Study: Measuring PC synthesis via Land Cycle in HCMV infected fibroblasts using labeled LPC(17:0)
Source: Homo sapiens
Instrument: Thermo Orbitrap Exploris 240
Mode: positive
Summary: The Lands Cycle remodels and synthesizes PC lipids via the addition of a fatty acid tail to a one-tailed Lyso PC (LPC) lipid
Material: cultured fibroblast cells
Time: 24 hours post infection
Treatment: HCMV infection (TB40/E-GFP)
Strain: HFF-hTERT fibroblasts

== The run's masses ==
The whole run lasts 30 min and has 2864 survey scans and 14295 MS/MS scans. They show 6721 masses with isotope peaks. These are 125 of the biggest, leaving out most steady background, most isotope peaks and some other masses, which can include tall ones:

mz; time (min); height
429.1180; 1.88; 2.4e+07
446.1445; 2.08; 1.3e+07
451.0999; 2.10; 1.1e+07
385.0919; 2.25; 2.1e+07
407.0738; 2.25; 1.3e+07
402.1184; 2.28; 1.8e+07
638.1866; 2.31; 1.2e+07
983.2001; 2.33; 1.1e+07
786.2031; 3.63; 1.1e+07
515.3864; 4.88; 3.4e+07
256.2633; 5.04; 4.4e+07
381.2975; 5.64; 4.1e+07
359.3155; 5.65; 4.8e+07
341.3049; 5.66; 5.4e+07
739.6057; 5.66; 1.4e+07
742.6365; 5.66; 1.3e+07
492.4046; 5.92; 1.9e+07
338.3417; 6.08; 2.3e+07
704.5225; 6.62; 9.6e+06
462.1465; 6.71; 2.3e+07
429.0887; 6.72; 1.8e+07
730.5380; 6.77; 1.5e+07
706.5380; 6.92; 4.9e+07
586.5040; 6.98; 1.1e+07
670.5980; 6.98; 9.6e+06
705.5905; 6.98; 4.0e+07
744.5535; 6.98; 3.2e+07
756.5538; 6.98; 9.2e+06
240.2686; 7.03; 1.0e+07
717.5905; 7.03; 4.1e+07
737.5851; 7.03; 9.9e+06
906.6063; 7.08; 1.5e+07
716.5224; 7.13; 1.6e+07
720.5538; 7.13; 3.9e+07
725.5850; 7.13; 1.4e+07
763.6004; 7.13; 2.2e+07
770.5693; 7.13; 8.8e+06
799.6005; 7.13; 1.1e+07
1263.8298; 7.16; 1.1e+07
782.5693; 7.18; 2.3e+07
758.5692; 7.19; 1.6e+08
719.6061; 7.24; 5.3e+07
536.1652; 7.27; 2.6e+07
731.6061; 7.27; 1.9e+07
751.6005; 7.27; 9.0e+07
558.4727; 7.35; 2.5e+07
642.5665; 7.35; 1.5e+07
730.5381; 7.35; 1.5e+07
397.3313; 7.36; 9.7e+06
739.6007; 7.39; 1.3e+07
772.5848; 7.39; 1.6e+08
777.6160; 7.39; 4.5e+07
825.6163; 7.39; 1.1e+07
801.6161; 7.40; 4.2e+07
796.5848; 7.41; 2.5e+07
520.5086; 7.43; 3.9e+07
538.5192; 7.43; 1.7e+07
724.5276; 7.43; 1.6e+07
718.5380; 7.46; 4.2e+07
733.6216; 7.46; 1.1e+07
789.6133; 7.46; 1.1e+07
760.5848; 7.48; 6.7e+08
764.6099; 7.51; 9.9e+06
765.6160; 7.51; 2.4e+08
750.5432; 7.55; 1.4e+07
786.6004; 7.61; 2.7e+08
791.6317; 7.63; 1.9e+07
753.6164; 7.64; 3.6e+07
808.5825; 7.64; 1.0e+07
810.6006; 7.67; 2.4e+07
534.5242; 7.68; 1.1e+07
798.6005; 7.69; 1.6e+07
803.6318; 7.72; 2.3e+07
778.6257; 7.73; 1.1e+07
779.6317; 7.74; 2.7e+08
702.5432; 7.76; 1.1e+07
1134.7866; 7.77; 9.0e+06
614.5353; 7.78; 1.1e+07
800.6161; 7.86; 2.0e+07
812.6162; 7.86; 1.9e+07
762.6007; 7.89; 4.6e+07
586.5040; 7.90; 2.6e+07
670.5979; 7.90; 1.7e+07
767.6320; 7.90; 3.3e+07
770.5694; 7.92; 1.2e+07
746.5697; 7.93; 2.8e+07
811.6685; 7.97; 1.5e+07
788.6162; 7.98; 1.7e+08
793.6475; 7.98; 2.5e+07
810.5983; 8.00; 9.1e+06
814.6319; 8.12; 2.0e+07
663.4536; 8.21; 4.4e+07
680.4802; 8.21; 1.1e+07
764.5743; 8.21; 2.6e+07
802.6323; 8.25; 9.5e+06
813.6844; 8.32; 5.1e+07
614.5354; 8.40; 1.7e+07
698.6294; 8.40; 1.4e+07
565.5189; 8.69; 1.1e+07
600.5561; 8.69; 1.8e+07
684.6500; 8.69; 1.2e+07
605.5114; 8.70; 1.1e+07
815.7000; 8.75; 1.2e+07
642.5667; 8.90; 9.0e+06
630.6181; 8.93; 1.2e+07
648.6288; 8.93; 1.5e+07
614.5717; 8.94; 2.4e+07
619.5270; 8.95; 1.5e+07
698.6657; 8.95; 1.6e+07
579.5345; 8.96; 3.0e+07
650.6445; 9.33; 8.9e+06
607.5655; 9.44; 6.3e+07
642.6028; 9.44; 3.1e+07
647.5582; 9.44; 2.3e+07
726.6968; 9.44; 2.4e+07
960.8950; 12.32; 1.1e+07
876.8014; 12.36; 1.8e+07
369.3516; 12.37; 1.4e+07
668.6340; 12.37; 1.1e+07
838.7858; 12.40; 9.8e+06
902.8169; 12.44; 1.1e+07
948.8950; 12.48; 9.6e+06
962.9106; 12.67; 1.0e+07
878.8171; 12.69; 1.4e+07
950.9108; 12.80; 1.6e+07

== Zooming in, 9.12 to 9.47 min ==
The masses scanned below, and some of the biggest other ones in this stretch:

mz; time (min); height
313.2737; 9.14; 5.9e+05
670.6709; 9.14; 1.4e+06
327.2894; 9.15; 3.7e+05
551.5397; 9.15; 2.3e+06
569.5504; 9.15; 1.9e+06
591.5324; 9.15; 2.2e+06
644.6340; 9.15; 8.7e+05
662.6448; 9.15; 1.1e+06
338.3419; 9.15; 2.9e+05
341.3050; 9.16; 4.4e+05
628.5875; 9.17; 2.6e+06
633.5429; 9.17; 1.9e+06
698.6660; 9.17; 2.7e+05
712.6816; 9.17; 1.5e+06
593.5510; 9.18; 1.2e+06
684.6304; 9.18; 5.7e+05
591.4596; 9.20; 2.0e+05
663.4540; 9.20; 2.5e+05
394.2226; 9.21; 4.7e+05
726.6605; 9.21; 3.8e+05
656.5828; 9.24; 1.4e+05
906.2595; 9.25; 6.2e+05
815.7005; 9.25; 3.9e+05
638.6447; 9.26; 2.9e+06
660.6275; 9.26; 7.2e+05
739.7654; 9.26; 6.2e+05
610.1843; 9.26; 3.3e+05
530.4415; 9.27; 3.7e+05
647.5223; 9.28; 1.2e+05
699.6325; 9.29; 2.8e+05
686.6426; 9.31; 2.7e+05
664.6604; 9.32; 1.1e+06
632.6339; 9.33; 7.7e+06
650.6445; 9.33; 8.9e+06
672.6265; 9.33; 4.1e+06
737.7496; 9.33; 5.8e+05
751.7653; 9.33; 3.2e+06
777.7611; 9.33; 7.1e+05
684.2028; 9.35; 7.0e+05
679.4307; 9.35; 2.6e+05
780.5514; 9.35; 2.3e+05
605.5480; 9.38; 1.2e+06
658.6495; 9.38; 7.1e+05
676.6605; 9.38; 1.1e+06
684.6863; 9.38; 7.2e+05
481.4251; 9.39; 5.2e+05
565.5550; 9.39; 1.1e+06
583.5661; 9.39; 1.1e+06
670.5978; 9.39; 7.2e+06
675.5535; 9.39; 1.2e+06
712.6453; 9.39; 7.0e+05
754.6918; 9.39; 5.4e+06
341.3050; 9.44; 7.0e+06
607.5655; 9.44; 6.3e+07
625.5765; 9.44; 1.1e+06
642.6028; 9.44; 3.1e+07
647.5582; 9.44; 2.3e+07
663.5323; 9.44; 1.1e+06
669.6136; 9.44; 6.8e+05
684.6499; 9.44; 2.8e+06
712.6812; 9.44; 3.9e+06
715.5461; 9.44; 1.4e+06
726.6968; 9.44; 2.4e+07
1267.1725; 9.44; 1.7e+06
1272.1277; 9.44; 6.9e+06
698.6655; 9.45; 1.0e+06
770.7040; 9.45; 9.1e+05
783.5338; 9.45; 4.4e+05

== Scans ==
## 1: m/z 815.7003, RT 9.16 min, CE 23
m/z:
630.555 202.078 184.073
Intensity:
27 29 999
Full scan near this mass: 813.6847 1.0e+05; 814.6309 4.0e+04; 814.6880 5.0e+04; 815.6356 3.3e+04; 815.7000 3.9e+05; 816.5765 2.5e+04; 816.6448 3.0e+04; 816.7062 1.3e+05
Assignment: Ion C47H96N2O6P+, likely [M+H]+ of C47H95N2O6P; structure open. Confidence 0.89.
Peaks: 184.073 C5H15NO4P+

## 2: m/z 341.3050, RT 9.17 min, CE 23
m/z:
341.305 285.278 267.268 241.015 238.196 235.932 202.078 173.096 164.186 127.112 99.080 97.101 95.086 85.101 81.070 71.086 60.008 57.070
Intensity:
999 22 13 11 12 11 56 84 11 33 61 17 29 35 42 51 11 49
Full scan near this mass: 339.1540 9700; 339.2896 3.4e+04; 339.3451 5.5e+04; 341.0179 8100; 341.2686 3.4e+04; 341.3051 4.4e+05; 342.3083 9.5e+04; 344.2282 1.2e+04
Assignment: The ion is C21H41O3+. Possibly formed in the source. Confidence 1.00.
Peaks: 341.305 precursor; 267.268 C18H35O+ (C3H6O2 lost); 127.112 C8H15O+; 99.080 C6H11O+; 97.101 C7H13+; 95.086 C7H11+; 85.101 C6H13+; 81.070 C6H9+; 71.086 C5H11+; 57.070 C4H9+

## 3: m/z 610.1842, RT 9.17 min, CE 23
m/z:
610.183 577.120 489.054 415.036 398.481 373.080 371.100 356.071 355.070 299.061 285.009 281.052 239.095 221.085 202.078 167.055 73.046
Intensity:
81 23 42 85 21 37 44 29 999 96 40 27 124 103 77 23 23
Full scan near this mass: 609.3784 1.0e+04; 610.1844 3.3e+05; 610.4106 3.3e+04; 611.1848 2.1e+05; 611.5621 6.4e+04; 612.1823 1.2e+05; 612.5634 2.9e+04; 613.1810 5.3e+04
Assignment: Reads as siloxane background ion. Confidence 0.95.

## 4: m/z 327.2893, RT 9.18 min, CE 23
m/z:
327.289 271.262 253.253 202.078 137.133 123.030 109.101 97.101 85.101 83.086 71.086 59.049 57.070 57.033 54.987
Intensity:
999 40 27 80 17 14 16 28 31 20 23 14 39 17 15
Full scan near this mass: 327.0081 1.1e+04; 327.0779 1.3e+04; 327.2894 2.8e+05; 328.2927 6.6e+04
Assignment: Ion C20H39O3+, likely [M+H]+ of C20H38O3; structure open. Confidence 0.75.
Peaks: 327.289 precursor; 271.262 C17H35O2+ (C3H4O lost); 253.253 C17H33O+ (C3H6O2 lost); 137.133 C10H17+ (C10H22O3 lost); 109.101 C8H13+; 97.101 C7H13+; 85.101 C6H13+; 83.086 C6H11+; 71.086 C5H11+; 59.049 C3H7O+; 57.070 C4H9+; 57.033 C3H5O+

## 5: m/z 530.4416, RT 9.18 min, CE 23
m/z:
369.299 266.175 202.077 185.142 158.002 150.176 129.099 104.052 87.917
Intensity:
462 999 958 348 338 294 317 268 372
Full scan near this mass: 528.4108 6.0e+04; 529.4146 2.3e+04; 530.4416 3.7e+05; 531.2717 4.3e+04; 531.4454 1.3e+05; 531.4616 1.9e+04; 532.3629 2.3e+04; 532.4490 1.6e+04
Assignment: Best ion formula, uncertain: C30H60NO6+. This scan alone may not settle the call.

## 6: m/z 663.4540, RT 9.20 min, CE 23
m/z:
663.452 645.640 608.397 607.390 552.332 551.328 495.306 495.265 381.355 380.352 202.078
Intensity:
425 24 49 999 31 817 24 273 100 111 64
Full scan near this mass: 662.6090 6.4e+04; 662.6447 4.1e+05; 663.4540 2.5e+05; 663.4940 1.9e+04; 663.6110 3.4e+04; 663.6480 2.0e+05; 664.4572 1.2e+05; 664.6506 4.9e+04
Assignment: [M+H]+ of C42H63O4P, probably Tris(2,4-di-tert-butylphenyl)phosphate, CC(C)(C)c1ccc(OP(=O)(Oc2ccc(C(C)(C)C)cc2C(C)(C)C)Oc2ccc(C(C)(C)C)cc2C(C)(C)C)c(C(C)(C)C)c1. Confidence 0.78. The spectrum may be mixed.
Structure candidates for C42H63O4P [M+H]+, most likely first: Tris(2,4-di-tert-butylphenyl)phosphate, CC(C)(C)c1ccc(OP(=O)(Oc2ccc(C(C)(C)C)cc2C(C)(C)C)Oc2ccc(C(C)(C)C)cc2C(C)(C)C)c(C(C)(C)C)c1 0.78; none of these 0.22
Peaks: 663.452 precursor; 607.390 C38H56O4P+ (C4H8 lost); 551.328 C34H48O4P+ (C8H16 lost); 495.265 C30H40O4P+ (C12H24 lost)

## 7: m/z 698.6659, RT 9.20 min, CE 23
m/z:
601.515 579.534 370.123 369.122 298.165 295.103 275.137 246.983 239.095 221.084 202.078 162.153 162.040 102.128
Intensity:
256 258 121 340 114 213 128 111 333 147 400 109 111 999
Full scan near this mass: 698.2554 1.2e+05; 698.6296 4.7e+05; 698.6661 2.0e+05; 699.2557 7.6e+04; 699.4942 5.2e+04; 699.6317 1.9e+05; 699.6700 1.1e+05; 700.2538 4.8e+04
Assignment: Best ion formula, uncertain: C43H88NO5+. This scan alone may not settle the call. The spectrum may be mixed.

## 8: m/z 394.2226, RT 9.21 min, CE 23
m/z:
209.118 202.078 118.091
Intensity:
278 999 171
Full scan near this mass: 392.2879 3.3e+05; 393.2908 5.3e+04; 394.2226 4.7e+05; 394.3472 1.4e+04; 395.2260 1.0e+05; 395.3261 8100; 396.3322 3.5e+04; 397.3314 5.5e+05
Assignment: Best ion formula, uncertain: C21H32NO6+. This ion alone may not settle the call. Confidence 0.75.
Peaks: 209.118 C12H17O3+ (C9H15NO3 lost); 202.078 C16H10+•

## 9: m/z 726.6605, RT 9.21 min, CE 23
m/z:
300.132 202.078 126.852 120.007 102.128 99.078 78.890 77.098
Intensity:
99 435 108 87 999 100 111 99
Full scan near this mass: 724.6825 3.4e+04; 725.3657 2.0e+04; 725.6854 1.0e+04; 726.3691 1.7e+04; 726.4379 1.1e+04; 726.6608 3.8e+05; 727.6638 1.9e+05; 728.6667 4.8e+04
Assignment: Best ion formula, uncertain: C44H88NO6+. Confidence 0.83.
Peaks: 102.128 C6H16N+

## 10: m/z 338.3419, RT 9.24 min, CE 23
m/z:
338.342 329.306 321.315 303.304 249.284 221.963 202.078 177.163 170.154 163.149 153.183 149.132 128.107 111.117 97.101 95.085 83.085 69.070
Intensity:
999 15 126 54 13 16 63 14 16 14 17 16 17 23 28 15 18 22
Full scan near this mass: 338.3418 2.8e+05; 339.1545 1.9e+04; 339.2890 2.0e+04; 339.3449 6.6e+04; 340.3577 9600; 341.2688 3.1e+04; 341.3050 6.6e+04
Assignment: A weak lead: FA 22:1 amide, C22H43NO, [M+H]+. Confidence 0.51.
Peaks: 338.342 precursor; 321.315 C22H41O+ (NH3 lost); 303.304 C22H39+ (H2O + NH3 lost); 177.163 C13H21+; 170.154 C10H20NO+ (C12H24 lost); 163.149 C12H19+; 149.132 C11H17+; 128.107 C7H14NO+; 111.117 C8H15+; 97.101 C7H13+; 95.085 C7H11+; 83.085 C6H11+; 69.070 C5H9+

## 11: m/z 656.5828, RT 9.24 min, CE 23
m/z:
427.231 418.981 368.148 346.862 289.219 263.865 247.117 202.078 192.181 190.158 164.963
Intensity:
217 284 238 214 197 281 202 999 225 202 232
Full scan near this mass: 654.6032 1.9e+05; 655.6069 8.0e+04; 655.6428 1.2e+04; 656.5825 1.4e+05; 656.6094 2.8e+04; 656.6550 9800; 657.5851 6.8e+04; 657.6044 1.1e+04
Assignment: Best ion formula, uncertain: C39H78NO6+. This scan alone may not settle the call. Much of the strong signal is not assigned to this ion.

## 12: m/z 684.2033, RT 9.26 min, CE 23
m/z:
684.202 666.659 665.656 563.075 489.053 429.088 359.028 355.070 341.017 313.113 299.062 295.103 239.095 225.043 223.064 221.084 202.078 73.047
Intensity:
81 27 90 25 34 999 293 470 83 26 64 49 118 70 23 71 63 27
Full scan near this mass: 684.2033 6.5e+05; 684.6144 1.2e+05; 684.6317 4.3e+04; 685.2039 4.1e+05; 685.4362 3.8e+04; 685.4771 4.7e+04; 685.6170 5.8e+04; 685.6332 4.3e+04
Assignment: Reads as siloxane background ion. Confidence 0.95.

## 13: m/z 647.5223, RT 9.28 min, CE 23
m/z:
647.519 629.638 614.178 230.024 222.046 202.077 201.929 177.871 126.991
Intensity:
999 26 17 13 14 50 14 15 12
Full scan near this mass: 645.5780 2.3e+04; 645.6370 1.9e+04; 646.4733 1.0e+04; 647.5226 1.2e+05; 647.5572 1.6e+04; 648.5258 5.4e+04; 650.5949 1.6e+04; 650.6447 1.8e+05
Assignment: The ion is C38H72NaO6+. This ion alone may not settle the call.

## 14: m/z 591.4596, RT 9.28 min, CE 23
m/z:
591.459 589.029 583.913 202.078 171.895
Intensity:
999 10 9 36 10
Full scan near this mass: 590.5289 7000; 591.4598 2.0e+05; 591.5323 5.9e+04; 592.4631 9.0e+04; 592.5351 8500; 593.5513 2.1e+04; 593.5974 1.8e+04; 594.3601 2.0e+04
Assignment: Best ion formula, uncertain: C34H64NaO6+. This scan alone may not settle the call.

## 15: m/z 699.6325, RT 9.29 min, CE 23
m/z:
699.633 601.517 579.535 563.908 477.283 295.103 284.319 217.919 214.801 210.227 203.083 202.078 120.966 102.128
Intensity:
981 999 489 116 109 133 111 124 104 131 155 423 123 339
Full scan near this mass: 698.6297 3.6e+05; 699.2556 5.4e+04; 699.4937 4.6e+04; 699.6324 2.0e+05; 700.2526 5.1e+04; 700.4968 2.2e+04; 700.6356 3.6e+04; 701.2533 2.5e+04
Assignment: Best ion formula, uncertain: C42H84NO6+. What was isolated is the M+1 isotope of that ion.

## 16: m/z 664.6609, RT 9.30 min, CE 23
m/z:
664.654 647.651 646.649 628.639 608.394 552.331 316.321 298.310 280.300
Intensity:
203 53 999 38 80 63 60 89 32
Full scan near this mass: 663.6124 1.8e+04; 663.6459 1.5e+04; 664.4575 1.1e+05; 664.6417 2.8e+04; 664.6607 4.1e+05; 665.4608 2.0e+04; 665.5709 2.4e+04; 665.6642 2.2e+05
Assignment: A weak lead: Cer 43:1;O2, C43H85NO3, [M+H]+. Confidence 0.59.
Peaks: 664.654 precursor; 646.649 C43H84NO2+ (H2O lost); 316.321 C19H42NO2+; 298.310 C19H40NO+

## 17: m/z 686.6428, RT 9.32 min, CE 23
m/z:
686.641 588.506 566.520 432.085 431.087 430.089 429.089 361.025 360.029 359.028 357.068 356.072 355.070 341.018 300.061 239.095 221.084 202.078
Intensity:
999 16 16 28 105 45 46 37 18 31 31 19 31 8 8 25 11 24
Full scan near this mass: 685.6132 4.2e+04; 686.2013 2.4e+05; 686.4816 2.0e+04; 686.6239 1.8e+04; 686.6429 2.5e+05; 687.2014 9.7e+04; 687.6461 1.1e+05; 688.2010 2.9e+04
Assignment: Elutes with scan 16, and the two masses fit one molecule, C43H85NO3, as [M+H]+ there and [M+Na]+ here. That would make the ion C43H85NNaO3+.

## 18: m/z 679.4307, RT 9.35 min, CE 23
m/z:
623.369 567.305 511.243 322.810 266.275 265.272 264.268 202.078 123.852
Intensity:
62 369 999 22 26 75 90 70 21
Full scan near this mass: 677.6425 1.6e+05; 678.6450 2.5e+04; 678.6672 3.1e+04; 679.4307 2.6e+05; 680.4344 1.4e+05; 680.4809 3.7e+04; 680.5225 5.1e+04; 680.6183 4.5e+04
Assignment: Tentative formulas, best first: C40H59N2O7+, score 0.09. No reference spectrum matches.

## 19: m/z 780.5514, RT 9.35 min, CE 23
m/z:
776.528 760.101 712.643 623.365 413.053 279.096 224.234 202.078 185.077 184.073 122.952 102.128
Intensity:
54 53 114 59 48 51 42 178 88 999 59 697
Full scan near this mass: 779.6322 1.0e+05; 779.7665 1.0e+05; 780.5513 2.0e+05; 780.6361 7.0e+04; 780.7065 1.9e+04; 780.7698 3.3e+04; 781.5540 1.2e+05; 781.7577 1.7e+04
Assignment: Best ion formula, uncertain: C42H80NNaO8P+. This ion alone may not settle the call. Confidence 0.87.
Peaks: 279.096 C9H21NaO6P+; 102.128 C6H16N+

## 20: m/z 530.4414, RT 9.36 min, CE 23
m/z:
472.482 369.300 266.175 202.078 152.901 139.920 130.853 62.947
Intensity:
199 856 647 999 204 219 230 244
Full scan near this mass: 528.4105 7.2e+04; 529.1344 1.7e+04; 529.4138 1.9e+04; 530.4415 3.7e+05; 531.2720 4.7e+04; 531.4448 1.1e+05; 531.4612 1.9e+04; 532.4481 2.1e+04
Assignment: Best ion formula, uncertain: C30H60NO6+.

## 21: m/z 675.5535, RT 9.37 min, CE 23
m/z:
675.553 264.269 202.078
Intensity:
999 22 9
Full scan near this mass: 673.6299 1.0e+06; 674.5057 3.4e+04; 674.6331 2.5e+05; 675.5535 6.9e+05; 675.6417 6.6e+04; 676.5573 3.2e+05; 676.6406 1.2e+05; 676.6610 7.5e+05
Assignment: The ion is C40H76NaO6+. This ion alone may not settle the call.

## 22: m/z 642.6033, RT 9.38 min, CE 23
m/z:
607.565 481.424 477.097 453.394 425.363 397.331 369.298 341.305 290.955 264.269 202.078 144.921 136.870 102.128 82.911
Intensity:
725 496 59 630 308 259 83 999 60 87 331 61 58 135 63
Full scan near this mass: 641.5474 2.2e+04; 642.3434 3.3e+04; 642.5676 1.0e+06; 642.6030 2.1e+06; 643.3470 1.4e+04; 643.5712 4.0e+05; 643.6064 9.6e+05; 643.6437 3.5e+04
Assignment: The ion is C39H80NO5+.

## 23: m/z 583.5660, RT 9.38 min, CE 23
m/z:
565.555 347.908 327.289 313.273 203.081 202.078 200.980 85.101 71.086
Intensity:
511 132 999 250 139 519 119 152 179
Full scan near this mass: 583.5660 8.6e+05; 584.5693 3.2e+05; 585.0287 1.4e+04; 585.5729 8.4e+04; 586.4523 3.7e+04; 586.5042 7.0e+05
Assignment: Best ion formula, uncertain: C37H75O4+. Confidence 0.88.
Peaks: 565.555 C37H73O3+ (H2O lost); 327.289 C20H39O3+; 313.273 C19H37O3+; 85.101 C6H13+; 71.086 C5H11+

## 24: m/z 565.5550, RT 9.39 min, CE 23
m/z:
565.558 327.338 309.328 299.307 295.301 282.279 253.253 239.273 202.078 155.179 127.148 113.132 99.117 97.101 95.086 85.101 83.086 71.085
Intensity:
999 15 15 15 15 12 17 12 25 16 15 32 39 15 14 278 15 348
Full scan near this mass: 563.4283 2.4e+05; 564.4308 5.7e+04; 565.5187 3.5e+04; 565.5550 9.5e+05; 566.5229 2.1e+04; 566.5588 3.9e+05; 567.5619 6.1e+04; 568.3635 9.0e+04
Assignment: Elutes with scan 23, and the two masses fit one molecule, C37H74O4, as [M+H]+ there and [M+H-H2O]+ here. So this ion is probably C37H73O3+.
Peaks: 565.558 precursor; 253.253 C17H33O+; 155.179 C11H23+; 127.148 C9H19+; 113.132 C8H17+; 99.117 C7H15+; 97.101 C7H13+; 85.101 C6H13+; 83.086 C6H11+; 71.085 C5H11+

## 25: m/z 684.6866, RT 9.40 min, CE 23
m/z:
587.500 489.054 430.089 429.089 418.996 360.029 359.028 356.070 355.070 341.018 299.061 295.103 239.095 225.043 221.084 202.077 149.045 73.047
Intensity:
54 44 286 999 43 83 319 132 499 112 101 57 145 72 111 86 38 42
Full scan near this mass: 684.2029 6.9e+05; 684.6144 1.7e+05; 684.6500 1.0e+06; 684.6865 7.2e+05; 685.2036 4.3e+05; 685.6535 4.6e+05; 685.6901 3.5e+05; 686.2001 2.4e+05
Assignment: Reads as siloxane background ion. Confidence 0.95. The spectrum may be mixed.

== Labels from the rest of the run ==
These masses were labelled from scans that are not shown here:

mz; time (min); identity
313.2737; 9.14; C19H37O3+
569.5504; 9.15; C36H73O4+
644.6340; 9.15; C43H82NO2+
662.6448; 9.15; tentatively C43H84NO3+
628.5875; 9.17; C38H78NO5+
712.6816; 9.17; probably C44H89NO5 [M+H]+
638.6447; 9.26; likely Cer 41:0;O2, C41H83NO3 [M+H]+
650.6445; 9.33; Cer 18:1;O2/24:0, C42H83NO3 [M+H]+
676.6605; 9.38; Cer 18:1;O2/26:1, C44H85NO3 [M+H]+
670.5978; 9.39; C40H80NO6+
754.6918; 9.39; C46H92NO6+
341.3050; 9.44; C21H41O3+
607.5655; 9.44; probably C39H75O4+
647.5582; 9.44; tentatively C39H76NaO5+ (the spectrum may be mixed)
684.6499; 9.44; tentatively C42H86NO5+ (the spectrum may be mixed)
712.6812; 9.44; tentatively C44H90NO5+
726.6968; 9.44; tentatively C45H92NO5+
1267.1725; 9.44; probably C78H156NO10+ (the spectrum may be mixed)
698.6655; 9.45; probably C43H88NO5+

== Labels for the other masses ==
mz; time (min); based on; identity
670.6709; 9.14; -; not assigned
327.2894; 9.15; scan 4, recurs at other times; probably C20H38O3 [M+H]+ (perhaps background, or a peak's tail)
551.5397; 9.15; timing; probably [M+H-H2O]+ of the molecule that gives 569.5504 (C36H72O4)
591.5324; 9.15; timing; probably [M+Na]+ of the molecule that gives 569.5504 (C36H72O4)
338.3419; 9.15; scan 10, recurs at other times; tentatively FA 22:1 amide, C22H43NO [M+H]+, usually a lab contaminant (perhaps background, or a peak's tail)
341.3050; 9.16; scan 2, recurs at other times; C21H41O3+ (perhaps background, or a peak's tail)
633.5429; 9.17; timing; probably [M+Na]+ of the molecule that gives 628.5875 (C38H74O5)
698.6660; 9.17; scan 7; tentatively C43H88NO5+ (the spectrum may be mixed)
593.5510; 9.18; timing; probably [M+H-H2O]+ of the molecule that gives 628.5875 (C38H74O5)
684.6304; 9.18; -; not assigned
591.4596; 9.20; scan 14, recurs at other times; tentatively C34H64NaO6+ (perhaps background, or a peak's tail)
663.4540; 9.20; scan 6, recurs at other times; likely Tris(2,4-di-tert-butylphenyl)phosphate, C42H63O4P [M+H]+ (the spectrum may be mixed), usually a lab contaminant (perhaps background, or a peak's tail)
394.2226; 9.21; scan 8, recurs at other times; tentatively C21H32NO6+ (perhaps background, or a peak's tail)
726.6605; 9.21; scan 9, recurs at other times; tentatively C44H88NO6+ (perhaps background, or a peak's tail)
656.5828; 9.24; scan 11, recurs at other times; tentatively C39H78NO6+ (the spectrum may be mixed) (perhaps background, or a peak's tail)
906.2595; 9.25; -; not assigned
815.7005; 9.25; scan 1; probably C47H95N2O6P [M+H]+
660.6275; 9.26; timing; probably [M+Na]+ of the molecule that gives 638.6447 (likely Cer 41:0;O2)
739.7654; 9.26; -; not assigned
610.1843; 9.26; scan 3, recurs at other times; probably a siloxane background ion (perhaps background, or a peak's tail)
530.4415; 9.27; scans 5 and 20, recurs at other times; tentatively C30H60NO6+ (perhaps background, or a peak's tail)
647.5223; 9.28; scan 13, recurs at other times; probably C38H72NaO6+ (perhaps background, or a peak's tail)
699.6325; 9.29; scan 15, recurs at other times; perhaps an isotope peak of C42H84NO6+ (perhaps background, or a peak's tail)
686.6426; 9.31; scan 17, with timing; probably [M+Na]+ of the molecule that gives 664.6604 (tentatively Cer 43:1;O2)
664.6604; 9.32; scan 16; tentatively Cer 43:1;O2, C43H85NO3 [M+H]+
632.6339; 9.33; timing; probably [M+H-H2O]+ of the molecule that gives 650.6445 (Cer 18:1;O2/24:0)
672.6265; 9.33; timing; probably [M+Na]+ of the molecule that gives 650.6445 (Cer 18:1;O2/24:0)
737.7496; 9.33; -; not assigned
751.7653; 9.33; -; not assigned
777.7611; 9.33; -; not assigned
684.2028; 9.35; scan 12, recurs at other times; probably a siloxane background ion (perhaps background, or a peak's tail)
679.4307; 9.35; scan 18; not assigned
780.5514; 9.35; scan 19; tentatively C42H80NNaO8P+
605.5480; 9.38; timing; probably [M+Na]+ of the molecule that gives 583.5661 (tentatively C37H74O4)
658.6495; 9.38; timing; probably [M+H-H2O]+ of the molecule that gives 676.6605 (Cer 18:1;O2/26:1)
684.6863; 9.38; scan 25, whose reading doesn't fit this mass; not assigned
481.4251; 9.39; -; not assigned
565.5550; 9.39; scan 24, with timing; probably [M+H-H2O]+ of the molecule that gives 583.5661 (tentatively C37H74O4)
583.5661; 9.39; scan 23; tentatively C37H75O4+, which with 605.5480 and 565.5550 fits [M+H]+ of C37H74O4
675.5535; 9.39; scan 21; probably C40H76NaO6+
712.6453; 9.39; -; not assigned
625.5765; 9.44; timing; probably [M+H]+ of the molecule that gives 647.5582 (tentatively C39H76O5)
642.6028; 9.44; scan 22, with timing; probably [M+NH4]+ of the molecule that gives 647.5582 (tentatively C39H76O5)
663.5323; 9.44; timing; probably [M+K]+ of the molecule that gives 647.5582 (tentatively C39H76O5)
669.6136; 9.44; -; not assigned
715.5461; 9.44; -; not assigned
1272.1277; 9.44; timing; probably [2M+Na]+ of the molecule that gives 647.5582 (tentatively C39H76O5)
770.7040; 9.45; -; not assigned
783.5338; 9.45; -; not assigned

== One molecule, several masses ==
- At 9.15 min, 3 masses probably come from one molecule, C36H72O4: 569.5504 [M+H]+, 591.5324 [M+Na]+ and 551.5397 [M+H-H2O]+.
- At 9.17 min, 3 masses probably come from one molecule, C38H74O5: 628.5875 [M+NH4]+, 633.5429 [M+Na]+ and 593.5510 [M+H-H2O]+.
- At 9.26 min, 2 masses probably come from one molecule, likely Cer 41:0;O2 (C41H83NO3): 638.6447 [M+H]+ and 660.6275 [M+Na]+.
- At 9.32 min, 2 masses probably come from one molecule, tentatively Cer 43:1;O2 (C43H85NO3): 664.6604 [M+H]+ and 686.6426 [M+Na]+.
- At 9.33 min, 3 masses probably come from one molecule, Cer 18:1;O2/24:0 (C42H83NO3): 650.6445 [M+H]+, 672.6265 [M+Na]+ and 632.6339 [M+H-H2O]+.
- At 9.38 min, 2 masses probably come from one molecule, Cer 18:1;O2/26:1 (C44H85NO3): 676.6605 [M+H]+ and 658.6495 [M+H-H2O]+.
- At 9.39 min, 3 masses probably come from one molecule, C37H74O4: 583.5661 [M+H]+, 605.5480 [M+Na]+ and 565.5550 [M+H-H2O]+.
- At 9.44 min, 5 masses probably come from one molecule, C39H76O5: 647.5582 [M+Na]+, 625.5765 [M+H]+, 642.6028 [M+NH4]+, 663.5323 [M+K]+ and 1272.1277 [2M+Na]+.